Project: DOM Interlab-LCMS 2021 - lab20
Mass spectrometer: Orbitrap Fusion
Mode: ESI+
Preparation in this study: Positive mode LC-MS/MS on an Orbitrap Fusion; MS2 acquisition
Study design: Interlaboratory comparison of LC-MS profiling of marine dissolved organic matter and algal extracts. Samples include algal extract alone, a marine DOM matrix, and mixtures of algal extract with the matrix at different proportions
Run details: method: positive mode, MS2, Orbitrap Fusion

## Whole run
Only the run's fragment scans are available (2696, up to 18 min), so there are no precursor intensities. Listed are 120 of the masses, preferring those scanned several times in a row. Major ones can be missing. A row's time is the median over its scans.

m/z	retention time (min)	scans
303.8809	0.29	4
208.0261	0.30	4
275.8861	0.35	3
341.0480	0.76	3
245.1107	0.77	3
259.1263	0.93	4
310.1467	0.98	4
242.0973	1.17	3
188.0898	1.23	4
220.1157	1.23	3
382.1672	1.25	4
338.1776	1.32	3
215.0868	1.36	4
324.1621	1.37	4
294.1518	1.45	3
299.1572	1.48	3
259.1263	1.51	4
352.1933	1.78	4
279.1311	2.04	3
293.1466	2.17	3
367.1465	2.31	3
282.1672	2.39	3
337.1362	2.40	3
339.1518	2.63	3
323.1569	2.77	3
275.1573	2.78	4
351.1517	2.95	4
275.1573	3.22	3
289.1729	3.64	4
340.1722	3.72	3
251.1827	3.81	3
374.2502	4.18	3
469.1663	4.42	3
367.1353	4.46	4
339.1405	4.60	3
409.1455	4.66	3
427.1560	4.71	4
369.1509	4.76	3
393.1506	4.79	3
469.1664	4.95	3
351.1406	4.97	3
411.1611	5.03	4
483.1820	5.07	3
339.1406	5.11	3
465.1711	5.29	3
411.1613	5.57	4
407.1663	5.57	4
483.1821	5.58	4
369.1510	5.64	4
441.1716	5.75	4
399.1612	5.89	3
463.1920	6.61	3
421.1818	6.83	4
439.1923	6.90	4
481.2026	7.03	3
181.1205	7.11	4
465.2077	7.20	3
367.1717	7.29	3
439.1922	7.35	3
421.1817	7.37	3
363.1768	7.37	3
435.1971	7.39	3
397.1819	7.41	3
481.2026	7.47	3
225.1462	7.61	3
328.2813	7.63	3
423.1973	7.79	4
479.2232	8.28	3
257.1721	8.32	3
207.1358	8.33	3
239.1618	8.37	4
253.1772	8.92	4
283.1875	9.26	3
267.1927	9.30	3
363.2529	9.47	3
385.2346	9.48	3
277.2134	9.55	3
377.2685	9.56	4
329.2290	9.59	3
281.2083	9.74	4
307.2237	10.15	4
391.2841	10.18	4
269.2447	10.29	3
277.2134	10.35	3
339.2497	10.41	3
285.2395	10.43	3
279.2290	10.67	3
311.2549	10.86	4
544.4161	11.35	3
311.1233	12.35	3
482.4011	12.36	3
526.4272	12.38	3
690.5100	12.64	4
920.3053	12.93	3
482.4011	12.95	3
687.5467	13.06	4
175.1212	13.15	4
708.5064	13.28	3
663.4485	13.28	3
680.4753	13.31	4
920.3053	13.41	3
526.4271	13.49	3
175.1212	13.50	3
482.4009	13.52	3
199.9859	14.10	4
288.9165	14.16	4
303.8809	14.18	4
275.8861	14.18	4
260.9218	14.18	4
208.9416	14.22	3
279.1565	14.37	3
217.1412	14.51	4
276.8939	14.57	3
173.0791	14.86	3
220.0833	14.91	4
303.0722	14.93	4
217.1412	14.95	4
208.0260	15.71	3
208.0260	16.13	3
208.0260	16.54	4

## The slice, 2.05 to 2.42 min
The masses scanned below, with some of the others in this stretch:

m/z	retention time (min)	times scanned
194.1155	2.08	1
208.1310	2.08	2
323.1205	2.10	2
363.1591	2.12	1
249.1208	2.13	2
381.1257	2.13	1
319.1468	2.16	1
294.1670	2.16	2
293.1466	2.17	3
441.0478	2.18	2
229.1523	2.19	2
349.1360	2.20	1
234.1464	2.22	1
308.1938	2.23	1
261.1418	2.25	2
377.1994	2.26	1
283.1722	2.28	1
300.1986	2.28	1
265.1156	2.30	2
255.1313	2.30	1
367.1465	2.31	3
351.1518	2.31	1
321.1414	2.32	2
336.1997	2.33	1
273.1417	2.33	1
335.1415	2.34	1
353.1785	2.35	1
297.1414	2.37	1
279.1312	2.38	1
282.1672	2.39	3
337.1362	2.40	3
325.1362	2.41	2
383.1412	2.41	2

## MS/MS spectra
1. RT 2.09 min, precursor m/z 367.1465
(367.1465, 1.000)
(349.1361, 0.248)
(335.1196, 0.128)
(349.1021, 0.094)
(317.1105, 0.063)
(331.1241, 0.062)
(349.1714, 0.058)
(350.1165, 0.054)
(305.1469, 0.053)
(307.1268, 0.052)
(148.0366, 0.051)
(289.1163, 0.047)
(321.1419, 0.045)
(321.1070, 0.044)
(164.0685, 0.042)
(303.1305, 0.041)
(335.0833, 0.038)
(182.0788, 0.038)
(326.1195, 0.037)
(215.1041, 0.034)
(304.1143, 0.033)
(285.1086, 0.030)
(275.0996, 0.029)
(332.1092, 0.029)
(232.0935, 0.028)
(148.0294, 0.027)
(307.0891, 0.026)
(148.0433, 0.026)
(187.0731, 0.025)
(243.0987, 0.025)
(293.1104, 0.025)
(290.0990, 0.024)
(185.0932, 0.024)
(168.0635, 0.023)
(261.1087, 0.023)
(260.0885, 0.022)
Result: Tentative composition C17H23N2O7+.
Annotated peaks: 367.1465 precursor | 349.1361 C17H21N2O6+ (loss of H2O) | 335.1196 C16H19N2O6+ (loss of CH4O) | 332.1092 C17H18NO6+ (loss of H2O + NH3) | 331.1241 C17H19N2O5+ (loss of 2 H2O) | 326.1195 C15H20NO7+ (loss of C2H3N) | 317.1105 C16H17N2O5+ | 307.0891 C14H15N2O6+ (loss of C3H8O) | 305.1469 C16H21N2O4+ (loss of CH2O3) | 304.1143 C16H18NO5+ (loss of CH5NO2) | 303.1305 C16H19N2O4+ (loss of CH2O2 + H2O) | 293.1104 C14H17N2O5+ (loss of C3H6O2) | 290.0990 C15H16NO5+ (loss of C2H7NO2) | 275.0996 C14H15N2O4+ (loss of C3H8O3) | 261.1087 C15H17O4+ | 260.0885 C14H14NO4+ | 243.0987 C15H15O3+ | 232.0935 C13H14NO3+ | 215.1041 C14H15O2+ | 187.0731 C12H11O2+ | 185.0932 C13H13O+ | 182.0788 C9H12NO3+ | 168.0635 C8H10NO3+ | 164.0685 C9H10NO2+ | 148.0366 C8H6NO2+

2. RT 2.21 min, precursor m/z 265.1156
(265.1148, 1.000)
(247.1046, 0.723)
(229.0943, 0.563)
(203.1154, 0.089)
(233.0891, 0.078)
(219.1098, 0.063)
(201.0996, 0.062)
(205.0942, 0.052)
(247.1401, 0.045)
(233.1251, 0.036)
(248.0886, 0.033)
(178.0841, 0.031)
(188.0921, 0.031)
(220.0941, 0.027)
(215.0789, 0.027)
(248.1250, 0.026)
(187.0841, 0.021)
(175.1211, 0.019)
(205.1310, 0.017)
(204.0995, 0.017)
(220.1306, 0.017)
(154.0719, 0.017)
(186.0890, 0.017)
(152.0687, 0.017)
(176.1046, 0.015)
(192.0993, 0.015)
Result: The ion is C13H17N2O4+.
Annotated peaks: 265.1148 precursor | 248.0886 C13H14NO4+ (loss of NH3) | 247.1046 C13H15N2O3+ (loss of H2O) | 233.0891 C12H13N2O3+ (loss of CH4O) | 229.0943 C13H13N2O2+ (loss of 2 H2O) | 219.1098 C12H15N2O2+ (loss of CH2O2) | 205.0942 C11H13N2O2+ (loss of C2H4O2) | 203.1154 C12H15N2O+ (loss of CH2O3) | 201.0996 C12H13N2O+ (loss of CH2O2 + H2O) | 178.0841 C10H12NO2+ (loss of C3H5NO2)

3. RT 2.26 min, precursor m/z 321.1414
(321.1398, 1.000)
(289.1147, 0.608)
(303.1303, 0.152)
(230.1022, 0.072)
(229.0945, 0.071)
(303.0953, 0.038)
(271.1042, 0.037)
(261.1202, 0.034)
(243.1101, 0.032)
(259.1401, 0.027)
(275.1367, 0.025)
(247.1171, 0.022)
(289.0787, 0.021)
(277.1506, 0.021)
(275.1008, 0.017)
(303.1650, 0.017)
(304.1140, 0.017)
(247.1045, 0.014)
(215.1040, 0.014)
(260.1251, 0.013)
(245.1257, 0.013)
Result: The ion is C16H21N2O5+.
Annotated peaks: 321.1398 precursor | 303.1303 C16H19N2O4+ (loss of H2O) | 289.1147 C15H17N2O4+ (loss of CH4O) | 275.1367 C15H19N2O3+ (loss of CH2O2) | 271.1042 C15H15N2O3+ | 261.1202 C14H17N2O3+ (loss of C2H4O2) | 259.1401 C15H19N2O2+ (loss of CH2O3) | 243.1101 C14H15N2O2+ (loss of C2H6O3) | 230.1022 C13H14N2O2+• | 229.0945 C13H13N2O2+ (loss of C3H8O3)

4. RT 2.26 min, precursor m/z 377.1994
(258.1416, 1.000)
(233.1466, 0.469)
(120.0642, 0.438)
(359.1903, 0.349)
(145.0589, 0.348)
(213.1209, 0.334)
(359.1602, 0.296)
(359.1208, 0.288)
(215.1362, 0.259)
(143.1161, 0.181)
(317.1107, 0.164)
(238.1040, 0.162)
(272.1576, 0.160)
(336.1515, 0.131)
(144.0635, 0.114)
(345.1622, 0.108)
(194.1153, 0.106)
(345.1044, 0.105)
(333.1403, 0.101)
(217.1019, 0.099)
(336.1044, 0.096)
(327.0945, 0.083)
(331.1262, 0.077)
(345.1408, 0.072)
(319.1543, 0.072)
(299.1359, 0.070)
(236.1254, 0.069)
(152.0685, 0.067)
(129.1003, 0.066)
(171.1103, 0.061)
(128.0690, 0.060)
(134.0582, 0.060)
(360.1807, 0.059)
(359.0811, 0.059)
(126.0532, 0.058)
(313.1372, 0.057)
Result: C15H29N4O7+; most likely C15H28N4O7 as [M+H]+. No structure assigned.
Annotated peaks: 272.1576 C12H22N3O4+ | 258.1416 C11H20N3O4+ | 238.1040 C12H16NO4+ | 236.1254 C13H18NO3+ | 233.1466 C10H21N2O4+ | 215.1362 C10H19N2O3+ | 213.1209 C10H17N2O3+ | 194.1153 C11H16NO2+ | 171.1103 C8H15N2O2+ | 152.0685 C8H10NO2+ | 145.0589 C5H9N2O3+ | 144.0635 C6H10NO3+ | 143.1161 C7H15N2O+ | 134.0582 C8H8NO+ | 129.1003 C6H13N2O+ | 128.0690 C6H10NO2+ | 126.0532 C6H8NO2+ | 120.0642 C4H10NO3+

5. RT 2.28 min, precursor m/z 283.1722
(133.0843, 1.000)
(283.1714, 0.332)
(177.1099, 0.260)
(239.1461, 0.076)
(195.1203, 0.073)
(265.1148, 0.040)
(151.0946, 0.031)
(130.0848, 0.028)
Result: Best structure, with high confidence: Hexaethylene glycol, OCCOCCOCCOCCOCCOCCO (C12H26O7, [M+H]+). Likely class: Organooxygen compounds.
Ranked candidates for C12H26O7 [M+H]+: Hexaethylene glycol, OCCOCCOCCOCCOCCOCCO: 0.95 | none of these: 0.05
Annotated peaks: 283.1714 precursor | 239.1461 C10H23O6+ (loss of C2H4O) | 195.1203 C8H19O5+ (*OCCOCCOCCOCCO) | 177.1099 C8H17O4+ (*CCOCCOCCOCCO) | 133.0843 C6H13O3+ (*CCOCCOCCO)

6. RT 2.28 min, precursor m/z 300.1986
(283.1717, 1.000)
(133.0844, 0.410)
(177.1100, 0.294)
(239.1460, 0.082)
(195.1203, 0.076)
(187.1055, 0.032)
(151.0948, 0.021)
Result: Appears at about the same time as scan 5, and the two masses fit one molecule, C12H26O7, as [M+H]+ there and [M+NH4]+ here. Best structure, with high confidence: Hexaethylene glycol, OCCOCCOCCOCCOCCOCCO (C12H26O7, [M+NH4]+). Likely class: Organooxygen compounds.
Ranked candidates for C12H26O7 [M+NH4]+: Hexaethylene glycol, OCCOCCOCCOCCOCCOCCO: 0.96 | none of these: 0.04
Annotated peaks: 283.1717 C12H27O7+ (loss of NH3) | 239.1460 C10H23O6+ (*OCCOCCOCCOCCOCCO) | 195.1203 C8H19O5+ (*OCCOCCOCCOCCO) | 133.0844 C6H13O3+ (*CCOCCOCCO)

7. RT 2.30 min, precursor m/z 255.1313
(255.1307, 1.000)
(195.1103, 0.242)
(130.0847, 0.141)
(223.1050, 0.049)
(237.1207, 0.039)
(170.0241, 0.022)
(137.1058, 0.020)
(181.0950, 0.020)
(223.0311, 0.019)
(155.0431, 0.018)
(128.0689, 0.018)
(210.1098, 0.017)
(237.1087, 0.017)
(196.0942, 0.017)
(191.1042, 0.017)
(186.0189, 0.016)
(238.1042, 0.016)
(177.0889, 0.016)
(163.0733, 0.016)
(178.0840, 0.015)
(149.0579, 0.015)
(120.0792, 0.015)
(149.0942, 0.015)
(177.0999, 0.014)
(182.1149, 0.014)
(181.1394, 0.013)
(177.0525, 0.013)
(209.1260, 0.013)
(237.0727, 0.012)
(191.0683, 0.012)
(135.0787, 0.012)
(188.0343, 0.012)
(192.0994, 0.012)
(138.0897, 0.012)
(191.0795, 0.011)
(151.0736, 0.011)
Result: The ion is C12H19N2O4+.
Annotated peaks: 255.1307 precursor | 238.1042 C12H16NO4+ (loss of NH3) | 237.1207 C12H17N2O3+ (loss of H2O) | 223.1050 C11H15N2O3+ (loss of CH4O) | 210.1098 C11H16NO3+ (loss of CH3NO) | 209.1260 C11H17N2O2+ (loss of CH2O2) | 196.0942 C10H14NO3+ (loss of C2H5NO) | 195.1103 C10H15N2O2+ (loss of C2H4O2) | 192.0994 C11H14NO2+ (loss of CH5NO2) | 191.0795 C10H11N2O2+ | 191.0683 C11H11O3+ | 182.1149 C10H16NO2+ (loss of C2H3NO2) | 181.0950 C9H13N2O2+ (loss of C3H6O2) | 178.0840 C10H12NO2+ (loss of C2H7NO2) | 177.0999 C10H13N2O+ (loss of C2H6O3) | 177.0889 C11H13O2+ (loss of CH6N2O2) | 177.0525 C10H9O3+ | 163.0733 C10H11O2+ (loss of C2H8N2O2) | 155.0431 C6H7N2O3+ | 151.0736 C9H11O2+ | 149.0942 C10H13O+ | 149.0579 C9H9O2+ | 138.0897 C8H12NO+ | 137.1058 C8H13N2+ | 135.0787 C9H11O+ | 130.0847 C6H12NO2+ | 128.0689 C6H10NO2+ | 120.0792 C8H10N+

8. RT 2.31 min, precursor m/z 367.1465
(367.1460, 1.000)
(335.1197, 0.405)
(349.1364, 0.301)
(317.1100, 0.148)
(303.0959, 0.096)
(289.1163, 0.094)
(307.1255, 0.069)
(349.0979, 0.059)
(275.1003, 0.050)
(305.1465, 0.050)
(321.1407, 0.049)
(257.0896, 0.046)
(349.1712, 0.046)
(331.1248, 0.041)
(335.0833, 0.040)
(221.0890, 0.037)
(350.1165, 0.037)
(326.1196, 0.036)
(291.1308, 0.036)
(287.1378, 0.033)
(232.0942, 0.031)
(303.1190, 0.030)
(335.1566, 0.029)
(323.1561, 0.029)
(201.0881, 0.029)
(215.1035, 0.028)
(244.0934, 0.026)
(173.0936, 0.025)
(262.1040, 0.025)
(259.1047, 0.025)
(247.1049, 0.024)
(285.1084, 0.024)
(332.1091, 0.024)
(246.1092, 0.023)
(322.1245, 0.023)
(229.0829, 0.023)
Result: The ion is C17H23N2O7+. This scan alone may not settle the call.
Annotated peaks: 367.1460 precursor | 349.1364 C17H21N2O6+ (loss of H2O) | 335.1197 C16H19N2O6+ (loss of CH4O) | 332.1091 C17H18NO6+ (loss of H2O + NH3) | 331.1248 C17H19N2O5+ (loss of 2 H2O) | 326.1196 C15H20NO7+ (loss of C2H3N) | 323.1561 C16H23N2O5+ (loss of CO2) | 322.1245 C16H20NO6+ (loss of CH3NO) | 321.1407 C16H21N2O5+ (loss of CH2O2) | 317.1100 C16H17N2O5+ | 307.1255 C15H19N2O5+ (loss of C2H4O2) | 305.1465 C16H21N2O4+ (loss of CH2O3) | 291.1308 C15H19N2O4+ (loss of C2H4O3) | 275.1003 C14H15N2O4+ (loss of C3H8O3) | 262.1040 C14H16NO4+ | 259.1047 C14H15N2O3+ | 257.0896 C14H13N2O3+ | 247.1049 C13H15N2O3+ | 246.1092 C14H16NO3+ | 244.0934 C14H14NO3+ | 232.0942 C13H14NO3+ | 229.0829 C14H13O3+ | 221.0890 C11H13N2O3+ | 215.1035 C14H15O2+ | 201.0881 C13H13O2+ | 173.0936 C12H13O+

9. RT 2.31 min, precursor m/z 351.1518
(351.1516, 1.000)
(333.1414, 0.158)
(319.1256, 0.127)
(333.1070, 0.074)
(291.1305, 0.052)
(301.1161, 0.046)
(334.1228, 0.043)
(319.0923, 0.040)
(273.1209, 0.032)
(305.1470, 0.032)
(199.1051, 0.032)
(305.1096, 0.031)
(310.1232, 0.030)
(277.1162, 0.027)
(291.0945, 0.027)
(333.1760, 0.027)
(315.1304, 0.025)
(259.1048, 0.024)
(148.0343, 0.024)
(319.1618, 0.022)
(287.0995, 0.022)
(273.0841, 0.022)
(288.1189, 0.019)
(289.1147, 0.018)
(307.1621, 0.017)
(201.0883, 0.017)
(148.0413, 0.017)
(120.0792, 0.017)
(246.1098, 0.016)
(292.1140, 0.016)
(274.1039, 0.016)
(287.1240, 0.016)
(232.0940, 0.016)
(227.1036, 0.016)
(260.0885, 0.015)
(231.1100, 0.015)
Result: Tentative composition C17H23N2O6+.
Annotated peaks: 351.1516 precursor | 333.1414 C17H21N2O5+ (loss of H2O) | 319.1256 C16H19N2O5+ (loss of CH4O) | 315.1304 C17H19N2O4+ (loss of 2 H2O) | 307.1621 C16H23N2O4+ (loss of CO2) | 305.1096 C15H17N2O5+ (loss of C2H6O) | 292.1140 C15H18NO5+ (loss of C2H5NO) | 291.1305 C15H19N2O4+ (loss of C2H4O2) | 291.0945 C14H15N2O5+ (loss of C3H8O) | 289.1147 C15H17N2O4+ (loss of C2H6O2) | 288.1189 C16H18NO4+ (loss of CH5NO2) | 287.0995 C15H15N2O4+ | 274.1039 C15H16NO4+ (loss of C2H7NO2) | 273.1209 C15H17N2O3+ (loss of C2H6O3) | 273.0841 C14H13N2O4+ | 260.0885 C14H14NO4+ (loss of C3H9NO2) | 259.1048 C14H15N2O3+ (loss of C3H8O3) | 246.1098 C14H16NO3+ | 232.0940 C13H14NO3+ | 231.1100 C13H15N2O2+ | 227.1036 C15H15O2+ | 201.0883 C13H13O2+ | 199.1051 C9H15N2O3+ | 120.0792 C8H10N+

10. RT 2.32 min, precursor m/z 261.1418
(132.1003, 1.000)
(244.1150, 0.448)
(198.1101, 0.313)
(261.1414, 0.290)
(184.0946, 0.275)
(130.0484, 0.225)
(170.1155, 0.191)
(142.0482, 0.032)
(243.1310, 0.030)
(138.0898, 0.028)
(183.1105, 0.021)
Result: [M+H]+ of C11H20N2O5; a weak lead is gamma-Glutamylleucine, CC(C)CC(NC(=O)CCC(N)C(=O)O)C(=O)O or something close to it. Likely class: Carboxylic acids and derivatives.
Annotated peaks: 261.1414 precursor | 244.1150 C11H18NO5+ (loss of NH3) | 198.1101 C10H16NO3+ (loss of CH5NO2) | 184.0946 C9H14NO3+ (loss of C2H7NO2) | 170.1155 C9H16NO2+ (loss of C2H5NO3) | 132.1003 C6H14NO2+ | 130.0484 C5H8NO3+

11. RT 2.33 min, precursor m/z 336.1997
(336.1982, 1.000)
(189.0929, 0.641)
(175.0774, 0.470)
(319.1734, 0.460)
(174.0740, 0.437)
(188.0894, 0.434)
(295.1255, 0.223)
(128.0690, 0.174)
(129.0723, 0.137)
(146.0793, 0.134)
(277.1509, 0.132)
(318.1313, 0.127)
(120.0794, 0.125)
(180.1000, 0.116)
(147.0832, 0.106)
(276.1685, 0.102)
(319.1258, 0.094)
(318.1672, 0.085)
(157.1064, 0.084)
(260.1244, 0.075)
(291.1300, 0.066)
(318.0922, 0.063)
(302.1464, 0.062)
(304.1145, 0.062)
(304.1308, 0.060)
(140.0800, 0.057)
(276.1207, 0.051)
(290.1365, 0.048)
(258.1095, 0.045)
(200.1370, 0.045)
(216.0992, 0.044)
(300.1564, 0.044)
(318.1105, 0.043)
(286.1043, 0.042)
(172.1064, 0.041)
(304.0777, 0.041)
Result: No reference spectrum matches. Formula: undetermined. Neutral losses: NH3 to 319.1734. Small ions: 174.0740 C7H12NO4+, 172.1064 C7H14N3O2+, 157.1064 C6H13N4O+, 146.0793 C6H12NO3+, 140.0800 C6H10N3O+, 128.0690 C6H10NO2+, 120.0794 C8H10N+.

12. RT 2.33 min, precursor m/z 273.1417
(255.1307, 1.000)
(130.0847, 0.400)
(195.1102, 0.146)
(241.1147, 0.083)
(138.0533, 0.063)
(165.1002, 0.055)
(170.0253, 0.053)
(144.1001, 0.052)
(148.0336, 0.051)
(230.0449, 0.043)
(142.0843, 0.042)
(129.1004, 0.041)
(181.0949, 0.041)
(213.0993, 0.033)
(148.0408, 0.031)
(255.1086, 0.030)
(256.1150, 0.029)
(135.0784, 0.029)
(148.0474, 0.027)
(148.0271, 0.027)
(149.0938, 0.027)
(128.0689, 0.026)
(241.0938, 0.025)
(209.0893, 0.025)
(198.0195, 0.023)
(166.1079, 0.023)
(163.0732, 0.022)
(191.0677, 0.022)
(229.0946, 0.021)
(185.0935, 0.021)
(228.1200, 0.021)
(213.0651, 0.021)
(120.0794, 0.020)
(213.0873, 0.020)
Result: C12H21N2O5+; most likely C12H20N2O5 as [M+H]+. No structure assigned. Likely class: Carboxylic acids and derivatives.
Annotated peaks: 255.1307 C12H19N2O4+ (loss of H2O) | 241.1147 C11H17N2O4+ (loss of CH4O) | 195.1102 C10H15N2O2+ (loss of C2H6O3) | 181.0949 C9H13N2O2+ (loss of C3H8O3) | 165.1002 C9H13N2O+ | 144.1001 C7H14NO2+ | 142.0843 C7H12NO2+ | 138.0533 C7H8NO2+ | 130.0847 C6H12NO2+ | 129.1004 C6H13N2O+

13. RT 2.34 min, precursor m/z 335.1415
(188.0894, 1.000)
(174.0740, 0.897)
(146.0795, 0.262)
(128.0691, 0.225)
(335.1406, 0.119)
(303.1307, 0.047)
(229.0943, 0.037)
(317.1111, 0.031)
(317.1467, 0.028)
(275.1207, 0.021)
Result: C13H23N2O8+; most likely C13H22N2O8 as [M+H]+. No structure assigned. Likely class: Carboxylic acids and derivatives.
Ranked candidates for C13H22N2O8 [M+H]+: COC(=O)CN(CCN(CC(=O)OC)CC(=O)OC)CC(=O)O: 0.31 | none of these: 0.69
Annotated peaks: 335.1406 precursor | 188.0894 C8H14NO4+ | 174.0740 C7H12NO4+ | 146.0795 C6H12NO3+ | 128.0691 C6H10NO2+

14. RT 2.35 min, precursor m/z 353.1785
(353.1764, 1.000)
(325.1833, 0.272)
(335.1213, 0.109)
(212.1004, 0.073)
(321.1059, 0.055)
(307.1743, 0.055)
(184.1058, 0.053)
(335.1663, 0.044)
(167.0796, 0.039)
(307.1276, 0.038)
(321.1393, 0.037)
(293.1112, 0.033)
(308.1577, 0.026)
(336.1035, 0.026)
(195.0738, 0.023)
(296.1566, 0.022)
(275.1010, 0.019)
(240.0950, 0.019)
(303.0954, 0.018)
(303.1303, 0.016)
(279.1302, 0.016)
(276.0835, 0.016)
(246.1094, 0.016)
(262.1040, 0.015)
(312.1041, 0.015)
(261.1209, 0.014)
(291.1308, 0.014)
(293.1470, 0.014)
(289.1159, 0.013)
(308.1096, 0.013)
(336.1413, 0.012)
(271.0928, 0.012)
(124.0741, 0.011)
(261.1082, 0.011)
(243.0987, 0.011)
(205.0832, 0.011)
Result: The ion is C16H25N4O5+.
Annotated peaks: 353.1764 precursor | 325.1833 C15H25N4O4+ (loss of CO) | 308.1577 C15H22N3O4+ (loss of CH3NO) | 296.1566 C14H22N3O4+ (loss of C2H3NO) | 293.1470 C15H21N2O4+ (loss of CH4N2O) | 291.1308 C15H19N2O4+ (loss of CH6N2O) | 279.1302 C14H19N2O4+ (loss of C2H6N2O) | 262.1040 C14H16NO4+ (loss of C2H9N3O) | 261.1209 C14H17N2O3+ (loss of C2H8N2O2) | 246.1094 C14H16NO3+ | 240.0950 C10H14N3O4+ | 212.1004 C9H14N3O3+ | 205.0832 C12H13O3+ | 195.0738 C9H11N2O3+ | 184.1058 C8H14N3O2+ | 167.0796 C8H11N2O2+ | 124.0741 C7H10NO+

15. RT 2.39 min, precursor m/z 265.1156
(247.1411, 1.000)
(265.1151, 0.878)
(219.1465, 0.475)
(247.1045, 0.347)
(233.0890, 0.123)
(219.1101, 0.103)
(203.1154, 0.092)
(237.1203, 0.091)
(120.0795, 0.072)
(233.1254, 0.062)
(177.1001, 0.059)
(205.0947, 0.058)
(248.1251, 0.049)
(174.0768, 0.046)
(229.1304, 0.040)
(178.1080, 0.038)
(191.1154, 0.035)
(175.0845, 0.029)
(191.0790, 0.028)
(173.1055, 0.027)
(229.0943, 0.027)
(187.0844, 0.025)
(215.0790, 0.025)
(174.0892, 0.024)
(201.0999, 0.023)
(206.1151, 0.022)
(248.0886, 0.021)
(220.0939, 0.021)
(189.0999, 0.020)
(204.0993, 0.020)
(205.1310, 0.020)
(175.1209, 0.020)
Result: The ion is C13H17N2O4+. Possibly formed in the source.

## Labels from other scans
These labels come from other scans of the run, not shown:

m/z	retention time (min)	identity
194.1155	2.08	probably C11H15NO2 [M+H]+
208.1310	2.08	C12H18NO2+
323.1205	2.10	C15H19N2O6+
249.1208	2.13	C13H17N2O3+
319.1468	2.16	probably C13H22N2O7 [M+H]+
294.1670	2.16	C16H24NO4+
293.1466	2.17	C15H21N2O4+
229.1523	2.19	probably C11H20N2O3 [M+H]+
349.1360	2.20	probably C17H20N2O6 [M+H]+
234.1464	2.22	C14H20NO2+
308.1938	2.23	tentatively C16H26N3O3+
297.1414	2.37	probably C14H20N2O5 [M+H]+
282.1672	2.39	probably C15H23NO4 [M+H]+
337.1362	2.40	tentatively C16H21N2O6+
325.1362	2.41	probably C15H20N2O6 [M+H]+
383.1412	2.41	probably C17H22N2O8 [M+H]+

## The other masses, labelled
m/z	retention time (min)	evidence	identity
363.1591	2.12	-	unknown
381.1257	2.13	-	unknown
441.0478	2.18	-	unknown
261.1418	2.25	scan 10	tentatively gamma-Glutamylleucine or an isomer, C11H20N2O5 [M+H]+
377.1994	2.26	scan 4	probably C15H28N4O7 [M+H]+
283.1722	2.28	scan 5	Hexaethylene glycol, C12H26O7 [M+H]+, usually a lab contaminant
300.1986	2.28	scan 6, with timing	probably [M+NH4]+ of the molecule that gives 283.1722 (Hexaethylene glycol), usually a lab contaminant
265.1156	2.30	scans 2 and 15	C13H17N2O4+
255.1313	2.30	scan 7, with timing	probably [M+H-H2O]+ of the molecule that gives 273.1417 (C12H20N2O5)
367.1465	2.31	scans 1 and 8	tentatively C17H23N2O7+
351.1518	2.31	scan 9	tentatively C17H23N2O6+
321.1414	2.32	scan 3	C16H21N2O5+
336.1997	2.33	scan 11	unknown
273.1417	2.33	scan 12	probably C12H20N2O5 [M+H]+
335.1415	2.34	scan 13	probably C13H22N2O8 [M+H]+
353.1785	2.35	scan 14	C16H25N4O5+
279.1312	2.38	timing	probably [M+H-H2O]+ of the molecule that gives 297.1414 (C14H20N2O5)

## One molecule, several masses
- At 2.28 min, 2 masses probably come from one molecule, Hexaethylene glycol (C12H26O7), usually a lab contaminant: 283.1722 [M+H]+ and 300.1986 [M+NH4]+.
- At 2.33 min, 2 masses probably come from one molecule, C12H20N2O5: 273.1417 [M+H]+ and 255.1313 [M+H-H2O]+.
- At 2.37 min, 2 masses probably come from one molecule, C14H20N2O5: 297.1414 [M+H]+ and 279.1312 [M+H-H2O]+.